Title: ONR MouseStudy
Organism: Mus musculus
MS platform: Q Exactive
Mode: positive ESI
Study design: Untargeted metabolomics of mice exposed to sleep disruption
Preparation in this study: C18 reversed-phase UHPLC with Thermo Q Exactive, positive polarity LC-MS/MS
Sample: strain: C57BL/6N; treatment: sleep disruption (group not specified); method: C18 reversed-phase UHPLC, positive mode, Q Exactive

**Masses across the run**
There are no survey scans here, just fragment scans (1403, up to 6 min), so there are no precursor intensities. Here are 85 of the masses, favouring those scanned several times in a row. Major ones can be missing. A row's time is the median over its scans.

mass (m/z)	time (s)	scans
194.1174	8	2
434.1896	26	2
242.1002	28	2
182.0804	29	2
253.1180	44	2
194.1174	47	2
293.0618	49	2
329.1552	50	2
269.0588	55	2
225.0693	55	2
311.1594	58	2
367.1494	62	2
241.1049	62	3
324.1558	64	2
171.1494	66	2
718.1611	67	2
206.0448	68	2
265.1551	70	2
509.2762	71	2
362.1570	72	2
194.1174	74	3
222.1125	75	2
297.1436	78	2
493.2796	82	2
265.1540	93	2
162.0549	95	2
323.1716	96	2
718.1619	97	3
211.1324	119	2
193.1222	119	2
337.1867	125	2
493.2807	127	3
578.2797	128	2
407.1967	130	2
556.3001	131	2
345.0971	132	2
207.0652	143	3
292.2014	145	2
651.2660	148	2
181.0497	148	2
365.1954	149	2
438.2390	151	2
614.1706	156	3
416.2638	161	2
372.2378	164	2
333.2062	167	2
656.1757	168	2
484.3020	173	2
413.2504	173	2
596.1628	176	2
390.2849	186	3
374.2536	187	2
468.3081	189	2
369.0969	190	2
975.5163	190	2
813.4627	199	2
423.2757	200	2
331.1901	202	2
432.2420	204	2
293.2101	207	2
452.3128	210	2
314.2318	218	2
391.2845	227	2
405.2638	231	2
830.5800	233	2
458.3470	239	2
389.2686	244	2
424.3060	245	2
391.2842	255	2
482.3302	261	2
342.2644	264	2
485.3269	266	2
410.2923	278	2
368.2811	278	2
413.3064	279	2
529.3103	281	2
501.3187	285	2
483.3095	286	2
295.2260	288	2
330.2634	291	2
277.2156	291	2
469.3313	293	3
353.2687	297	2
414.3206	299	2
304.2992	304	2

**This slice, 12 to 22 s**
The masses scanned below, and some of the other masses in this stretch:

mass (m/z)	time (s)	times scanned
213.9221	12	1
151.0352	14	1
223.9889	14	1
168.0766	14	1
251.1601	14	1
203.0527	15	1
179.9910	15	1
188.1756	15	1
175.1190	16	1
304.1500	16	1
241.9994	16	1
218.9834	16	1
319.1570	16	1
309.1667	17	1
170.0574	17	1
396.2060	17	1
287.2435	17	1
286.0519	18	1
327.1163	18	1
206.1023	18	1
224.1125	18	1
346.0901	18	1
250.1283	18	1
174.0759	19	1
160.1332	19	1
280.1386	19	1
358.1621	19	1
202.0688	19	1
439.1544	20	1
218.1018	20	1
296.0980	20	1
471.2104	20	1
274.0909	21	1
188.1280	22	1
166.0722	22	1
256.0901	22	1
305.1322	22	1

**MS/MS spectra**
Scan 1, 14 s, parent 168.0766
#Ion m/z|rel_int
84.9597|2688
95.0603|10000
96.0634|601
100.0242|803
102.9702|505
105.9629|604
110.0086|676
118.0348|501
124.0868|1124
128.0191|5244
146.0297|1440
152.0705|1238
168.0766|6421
[M+H]+ of C7H9N3O2, probably Spinacine, O=C(O)C1Cc2[nH]cnc2CN1. (p = 0.83).
Candidates for C7H9N3O2 [M+H]+, with the chance of each: Spinacine, O=C(O)C1Cc2[nH]cnc2CN1 (83%) | something else (17%)
Assigned peaks: 168.0766 precursor | 124.0868 C6H10N3+ | 95.0603 C5H7N2+

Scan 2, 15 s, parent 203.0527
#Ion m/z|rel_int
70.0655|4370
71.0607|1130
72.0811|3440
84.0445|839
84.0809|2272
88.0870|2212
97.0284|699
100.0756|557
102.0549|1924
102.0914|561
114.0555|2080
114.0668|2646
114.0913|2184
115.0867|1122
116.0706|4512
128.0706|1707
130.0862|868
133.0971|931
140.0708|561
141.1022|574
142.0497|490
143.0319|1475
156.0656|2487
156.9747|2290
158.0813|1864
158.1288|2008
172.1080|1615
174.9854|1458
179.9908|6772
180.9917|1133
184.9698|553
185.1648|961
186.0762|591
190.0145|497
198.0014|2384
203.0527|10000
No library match. No confident formula. Mass differences fit C2H4O2 to 143.0319. Low-mass fragments fit 84.0445 C4H6NO+, 71.0607 C3H7N2+.

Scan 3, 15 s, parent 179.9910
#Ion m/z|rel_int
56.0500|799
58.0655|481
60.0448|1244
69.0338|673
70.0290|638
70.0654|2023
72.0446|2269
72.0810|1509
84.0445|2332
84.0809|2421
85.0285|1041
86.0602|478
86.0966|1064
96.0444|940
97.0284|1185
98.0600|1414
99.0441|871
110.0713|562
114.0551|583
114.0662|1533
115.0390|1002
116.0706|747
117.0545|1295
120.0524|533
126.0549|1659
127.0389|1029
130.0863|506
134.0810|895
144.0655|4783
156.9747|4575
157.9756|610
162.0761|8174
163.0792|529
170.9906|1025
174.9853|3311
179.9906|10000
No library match. No confident formula.

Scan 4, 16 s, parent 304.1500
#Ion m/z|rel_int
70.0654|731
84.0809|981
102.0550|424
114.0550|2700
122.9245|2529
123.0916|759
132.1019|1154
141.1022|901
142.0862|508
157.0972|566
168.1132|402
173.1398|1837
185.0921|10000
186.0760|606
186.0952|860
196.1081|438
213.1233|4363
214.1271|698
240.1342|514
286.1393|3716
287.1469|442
[M+H]+ of C12H21N3O6; best candidate, uncertain: Nicotianamine, NC(CCNC(CCN1CCC1C(=O)O)C(=O)O)C(=O)O. (p = 0.61). Likely class: Carboxylic acids and derivatives.
Candidates for C12H21N3O6 [M+H]+, with the chance of each: Nicotianamine, NC(CCNC(CCN1CCC1C(=O)O)C(=O)O)C(=O)O (61%) | NC(CC(NCCCN1CCC1C(=O)O)C(=O)O)C(=O)O (3%) | something else (36%)
Assigned peaks: 286.1393 C12H20N3O5+ | 240.1342 C11H18N3O3+ | 213.1233 C10H17N2O3+ | 196.1081 C9H14N3O2+ | 186.0760 C8H12NO4+ | 185.0921 C8H13N2O3+ | 168.1132 C8H14N3O+ | 157.0972 C7H13N2O2+ | 142.0862 C7H12NO2+ | 141.1022 C7H13N2O+ | 132.1019 C6H14NO2+ | 123.0916 C7H11N2+ | 114.0550 C5H8NO2+ | 102.0550 C4H8NO2+ | 84.0809 C5H10N+ | 70.0654 C4H8N+

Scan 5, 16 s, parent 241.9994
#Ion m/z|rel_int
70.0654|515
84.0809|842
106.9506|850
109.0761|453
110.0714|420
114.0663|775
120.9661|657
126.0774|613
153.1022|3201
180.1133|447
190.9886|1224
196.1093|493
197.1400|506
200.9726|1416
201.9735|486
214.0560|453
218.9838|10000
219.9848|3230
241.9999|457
Reads as inorganic or metal-containing ion. This scan alone may not settle the call. (p = 0.78)

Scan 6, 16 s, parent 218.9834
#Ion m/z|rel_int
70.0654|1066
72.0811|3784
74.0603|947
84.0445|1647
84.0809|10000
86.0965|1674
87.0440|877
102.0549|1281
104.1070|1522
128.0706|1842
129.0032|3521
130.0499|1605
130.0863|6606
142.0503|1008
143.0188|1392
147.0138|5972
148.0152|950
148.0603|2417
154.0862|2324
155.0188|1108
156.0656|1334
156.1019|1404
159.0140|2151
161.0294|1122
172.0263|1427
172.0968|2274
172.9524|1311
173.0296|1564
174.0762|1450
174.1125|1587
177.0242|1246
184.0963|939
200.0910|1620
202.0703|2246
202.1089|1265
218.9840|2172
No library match. No confident formula.

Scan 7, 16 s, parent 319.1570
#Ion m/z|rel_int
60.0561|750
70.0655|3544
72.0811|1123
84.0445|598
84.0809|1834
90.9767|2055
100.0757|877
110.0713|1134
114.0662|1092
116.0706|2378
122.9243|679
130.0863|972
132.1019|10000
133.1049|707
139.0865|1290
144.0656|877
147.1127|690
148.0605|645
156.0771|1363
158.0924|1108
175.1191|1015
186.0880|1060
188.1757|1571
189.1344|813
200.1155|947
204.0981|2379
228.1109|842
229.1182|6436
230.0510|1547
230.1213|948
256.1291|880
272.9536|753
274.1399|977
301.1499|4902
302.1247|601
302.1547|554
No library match. No confident formula. Low-mass fragments fit 147.1127 C6H15N2O2+, 116.0706 C5H10NO2+, 84.0809 C5H10N+, 84.0445 C4H6NO+, 72.0811 C4H10N+, 70.0655 C4H8N+. Often a marker: 84.0809 (lysine or pipecolate immonium), 70.0655 (proline immonium); isomers are possible.

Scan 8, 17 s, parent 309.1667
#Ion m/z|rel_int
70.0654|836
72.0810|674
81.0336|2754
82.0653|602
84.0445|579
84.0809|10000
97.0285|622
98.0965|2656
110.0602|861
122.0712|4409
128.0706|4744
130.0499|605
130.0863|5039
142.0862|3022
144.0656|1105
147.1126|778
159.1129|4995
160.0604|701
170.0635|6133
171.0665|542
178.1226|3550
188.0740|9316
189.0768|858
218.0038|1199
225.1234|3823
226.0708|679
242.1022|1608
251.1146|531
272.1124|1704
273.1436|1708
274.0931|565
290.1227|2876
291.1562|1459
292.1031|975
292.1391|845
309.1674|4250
[M+H]+ of C12H24N2O7; best candidate, uncertain: fructosyl-lysine, NC(CCCCNCC(=O)C(O)C(O)C(O)CO)C(=O)O. This scan alone may not settle the call. (p = 0.58).
Candidates for C12H24N2O7 [M+H]+, with the chance of each: fructosyl-lysine, NC(CCCCNCC(=O)C(O)C(O)C(O)CO)C(=O)O (58%) | something else (42%)
Assigned peaks: 309.1674 precursor | 292.1391 C12H22NO7+ | 291.1562 C12H23N2O6+ | 273.1436 C12H21N2O5+ | 242.1022 C11H16NO5+ | 225.1234 C11H17N2O3+ | 178.1226 C11H16NO+ | 160.0604 C6H10NO4+ | 159.1129 C7H15N2O2+ | 147.1126 C6H15N2O2+ | 144.0656 C6H10NO3+ | 142.0862 C7H12NO2+ | 130.0863 C6H12NO2+ | 130.0499 C5H8NO3+ | 128.0706 C6H10NO2+ | 110.0602 C6H8NO+ | 98.0965 C6H12N+ | 97.0285 C5H5O2+ | 84.0809 C5H10N+ | 84.0445 C4H6NO+ | 82.0653 C5H8N+ | 81.0336 C5H5O+ | 72.0810 C4H10N+ | 70.0654 C4H8N+

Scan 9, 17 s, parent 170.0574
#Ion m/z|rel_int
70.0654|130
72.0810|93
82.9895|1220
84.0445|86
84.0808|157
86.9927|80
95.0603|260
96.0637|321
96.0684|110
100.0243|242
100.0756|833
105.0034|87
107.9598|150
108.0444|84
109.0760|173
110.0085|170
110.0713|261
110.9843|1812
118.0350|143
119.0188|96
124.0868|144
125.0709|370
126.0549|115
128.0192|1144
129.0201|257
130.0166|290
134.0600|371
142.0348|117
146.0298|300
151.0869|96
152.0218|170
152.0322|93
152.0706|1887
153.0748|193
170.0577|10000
Tentative composition C4H13NO4P+. This spectrum alone may not be enough to confirm it.

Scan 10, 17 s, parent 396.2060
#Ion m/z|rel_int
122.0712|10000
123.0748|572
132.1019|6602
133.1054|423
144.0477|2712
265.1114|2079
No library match. No confident formula.

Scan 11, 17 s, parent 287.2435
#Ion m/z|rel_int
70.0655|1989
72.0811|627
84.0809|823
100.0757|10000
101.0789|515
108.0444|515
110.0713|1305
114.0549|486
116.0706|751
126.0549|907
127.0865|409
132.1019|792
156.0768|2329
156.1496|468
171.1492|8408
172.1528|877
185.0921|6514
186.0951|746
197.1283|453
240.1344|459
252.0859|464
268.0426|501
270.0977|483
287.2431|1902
[M+H]+ of C14H30N4O2, probably N1,N12-Diacetylspermine, CC(=O)NCCCNCCCCNCCCNC(C)=O. (p = 0.70).
Candidates for C14H30N4O2 [M+H]+, with the chance of each: N1,N12-Diacetylspermine, CC(=O)NCCCNCCCCNCCCNC(C)=O (70%) | something else (30%)
Assigned peaks: 287.2431 precursor | 171.1492 C9H19N2O+ from *CCCCNCCCNC(C)=O | 156.1496 C8H18N3+ | 156.0768 C6H10N3O2+ | 132.1019 C6H14NO2+ | 127.0865 C6H11N2O+ | 126.0549 C6H8NO2+ | 116.0706 C5H10NO2+ | 114.0549 C5H8NO2+ | 110.0713 C5H8N3+ | 108.0444 C6H6NO+ | 100.0757 C5H10NO+ from *CCCNC(C)=O | 84.0809 C5H10N+ | 72.0811 C4H10N+ | 70.0655 C4H8N+

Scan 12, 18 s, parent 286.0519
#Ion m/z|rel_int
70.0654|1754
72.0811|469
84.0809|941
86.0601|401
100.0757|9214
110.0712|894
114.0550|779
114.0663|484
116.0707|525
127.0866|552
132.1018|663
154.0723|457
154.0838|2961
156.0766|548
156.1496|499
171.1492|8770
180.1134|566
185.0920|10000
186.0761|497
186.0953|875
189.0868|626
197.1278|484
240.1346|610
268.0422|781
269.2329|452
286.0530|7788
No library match. No confident formula. Low-mass fragments fit 116.0707 C5H10NO2+, 114.0550 C5H8NO2+, 84.0809 C5H10N+, 70.0654 C4H8N+. Often a marker: 70.0654 (proline immonium); isomers are possible.

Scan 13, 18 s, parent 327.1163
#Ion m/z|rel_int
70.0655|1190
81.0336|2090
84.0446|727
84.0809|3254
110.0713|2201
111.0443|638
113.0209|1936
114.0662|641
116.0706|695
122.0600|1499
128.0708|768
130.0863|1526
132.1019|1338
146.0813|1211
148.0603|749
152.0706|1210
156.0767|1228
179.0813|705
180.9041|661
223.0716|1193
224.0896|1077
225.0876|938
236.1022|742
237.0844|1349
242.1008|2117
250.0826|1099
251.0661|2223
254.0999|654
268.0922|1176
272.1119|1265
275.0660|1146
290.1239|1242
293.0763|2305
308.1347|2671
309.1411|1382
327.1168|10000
Tentative composition C12H20N2NaO7+. Another ion of the same compound would help confirm this. (p = 0.68).
Assigned peaks: 327.1168 precursor | 290.1239 C12H20NO7+ | 254.0999 C10H17NNaO5+ | 250.0826 C11H15NaO5+• | 242.1008 C9H17NNaO5+ | 237.0844 C9H14N2NaO4+ | 225.0876 C10H13N2O4+ | 224.0896 C9H15NNaO4+ | 223.0716 C10H11N2O4+ | 179.0813 C9H11N2O2+ | 152.0706 C8H10NO2+ | 148.0603 C5H10NO4+ | 146.0813 C6H12NO3+ | 132.1019 C6H14NO2+ | 130.0863 C6H12NO2+ | 128.0708 C6H10NO2+ | 122.0600 C7H8NO+ | 116.0706 C5H10NO2+ | 113.0209 C3H6NaO3+ | 111.0443 C6H7O2+ | 84.0809 C5H10N+ | 84.0446 C4H6NO+ | 81.0336 C5H5O+ | 70.0655 C4H8N+

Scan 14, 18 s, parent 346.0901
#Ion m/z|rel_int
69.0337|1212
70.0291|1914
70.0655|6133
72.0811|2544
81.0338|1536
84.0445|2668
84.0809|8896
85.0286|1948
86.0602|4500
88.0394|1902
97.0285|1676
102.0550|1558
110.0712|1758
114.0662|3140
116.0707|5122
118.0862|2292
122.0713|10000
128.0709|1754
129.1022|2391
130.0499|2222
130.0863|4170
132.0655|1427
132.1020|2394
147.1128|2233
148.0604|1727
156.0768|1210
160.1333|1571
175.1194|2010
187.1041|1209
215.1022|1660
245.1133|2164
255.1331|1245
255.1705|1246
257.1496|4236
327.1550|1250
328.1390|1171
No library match. No confident formula. Low-mass fragments fit 147.1128 C6H15N2O2+, 132.0655 C5H10NO3+, 130.0499 C5H8NO3+, 128.0709 C6H10NO2+, 118.0862 C5H12NO2+, 116.0707 C5H10NO2+, 102.0550 C4H8NO2+, 88.0394 C3H6NO2+, 86.0602 C4H8NO+, 85.0286 C4H5O2+, 84.0809 C5H10N+, 84.0445 C4H6NO+, 81.0338 C5H5O+, 72.0811 C4H10N+, 70.0655 C4H8N+, 70.0291 C3H4NO+, 69.0337 C4H5O+. Often a marker: 84.0809 (lysine or pipecolate immonium), 84.0445 (glutamate or glutamine fragment), 70.0655 (proline immonium); isomers are possible.

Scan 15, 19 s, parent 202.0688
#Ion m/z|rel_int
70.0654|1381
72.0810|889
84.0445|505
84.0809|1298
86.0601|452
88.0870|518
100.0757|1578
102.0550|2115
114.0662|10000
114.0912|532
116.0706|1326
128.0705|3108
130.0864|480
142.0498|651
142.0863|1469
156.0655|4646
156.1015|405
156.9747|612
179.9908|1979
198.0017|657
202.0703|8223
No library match. No confident formula. Low-mass fragments fit 116.0706 C5H10NO2+, 102.0550 C4H8NO2+, 72.0810 C4H10N+, 70.0654 C4H8N+.

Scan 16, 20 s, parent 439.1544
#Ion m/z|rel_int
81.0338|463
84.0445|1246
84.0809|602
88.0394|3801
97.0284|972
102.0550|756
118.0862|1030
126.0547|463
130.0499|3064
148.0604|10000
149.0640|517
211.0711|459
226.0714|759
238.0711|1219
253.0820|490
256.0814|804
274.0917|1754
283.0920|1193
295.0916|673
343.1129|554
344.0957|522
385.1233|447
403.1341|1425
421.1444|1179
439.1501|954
Tentative composition C16H27N2O12+. (p = 0.50).
Assigned peaks: 421.1444 C16H25N2O11+ | 403.1341 C16H23N2O10+ | 385.1233 C16H21N2O9+ | 343.1129 C14H19N2O8+ | 295.0916 C13H15N2O6+ | 274.0917 C11H16NO7+ | 256.0814 C11H14NO6+ | 238.0711 C11H12NO5+ | 226.0714 C10H12NO5+ | 211.0711 C9H11N2O4+ | 148.0604 C5H10NO4+ | 130.0499 C5H8NO3+ | 126.0547 C6H8NO2+ | 118.0862 C5H12NO2+ | 102.0550 C4H8NO2+ | 97.0284 C5H5O2+ | 88.0394 C3H6NO2+ | 84.0809 C5H10N+ | 84.0445 C4H6NO+ | 81.0338 C5H5O+

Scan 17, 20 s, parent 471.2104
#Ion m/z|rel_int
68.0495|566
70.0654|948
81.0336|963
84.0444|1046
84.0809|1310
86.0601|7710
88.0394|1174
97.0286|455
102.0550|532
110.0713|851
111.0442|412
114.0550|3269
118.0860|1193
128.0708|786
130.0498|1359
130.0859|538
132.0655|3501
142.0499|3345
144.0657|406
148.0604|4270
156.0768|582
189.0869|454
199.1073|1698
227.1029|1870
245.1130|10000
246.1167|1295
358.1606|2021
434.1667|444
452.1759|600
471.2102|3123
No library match. No confident formula. Low-mass fragments fit 142.0499 C6H8NO3+, 132.0655 C5H10NO3+, 130.0498 C5H8NO3+, 128.0708 C6H10NO2+, 118.0860 C5H12NO2+, 114.0550 C5H8NO2+, 102.0550 C4H8NO2+, 88.0394 C3H6NO2+, 86.0601 C4H8NO+, 84.0809 C5H10N+, 84.0444 C4H6NO+, 70.0654 C4H8N+, 68.0495 C4H6N+.

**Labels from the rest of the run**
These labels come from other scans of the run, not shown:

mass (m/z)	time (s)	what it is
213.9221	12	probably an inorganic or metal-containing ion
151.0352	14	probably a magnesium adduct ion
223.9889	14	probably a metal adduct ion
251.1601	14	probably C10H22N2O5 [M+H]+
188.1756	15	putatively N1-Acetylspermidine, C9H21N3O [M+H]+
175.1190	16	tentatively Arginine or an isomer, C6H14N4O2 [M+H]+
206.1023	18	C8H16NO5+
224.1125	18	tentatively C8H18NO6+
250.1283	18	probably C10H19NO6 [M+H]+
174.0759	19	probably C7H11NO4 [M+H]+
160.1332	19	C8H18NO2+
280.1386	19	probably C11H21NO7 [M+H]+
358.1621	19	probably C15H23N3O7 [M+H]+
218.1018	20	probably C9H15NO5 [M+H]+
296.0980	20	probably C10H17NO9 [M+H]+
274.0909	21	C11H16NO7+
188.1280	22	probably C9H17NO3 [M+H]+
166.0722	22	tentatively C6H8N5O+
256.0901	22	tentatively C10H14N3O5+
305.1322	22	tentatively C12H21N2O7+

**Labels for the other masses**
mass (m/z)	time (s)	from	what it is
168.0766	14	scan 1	likely Spinacine, C7H9N3O2 [M+H]+
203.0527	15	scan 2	unknown
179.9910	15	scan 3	unknown
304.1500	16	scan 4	tentatively Nicotianamine, C12H21N3O6 [M+H]+
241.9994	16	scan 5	probably an inorganic or metal-containing ion
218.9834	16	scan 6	unknown
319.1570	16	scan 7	unknown
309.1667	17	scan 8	tentatively fructosyl-lysine, C12H24N2O7 [M+H]+
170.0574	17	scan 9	tentatively C4H13NO4P+
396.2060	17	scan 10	unknown
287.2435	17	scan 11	likely N1,N12-Diacetylspermine, C14H30N4O2 [M+H]+
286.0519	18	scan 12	unknown
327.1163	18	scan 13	tentatively C12H20N2NaO7+
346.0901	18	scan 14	unknown
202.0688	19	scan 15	unknown
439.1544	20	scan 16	tentatively C16H27N2O12+
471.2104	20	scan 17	unknown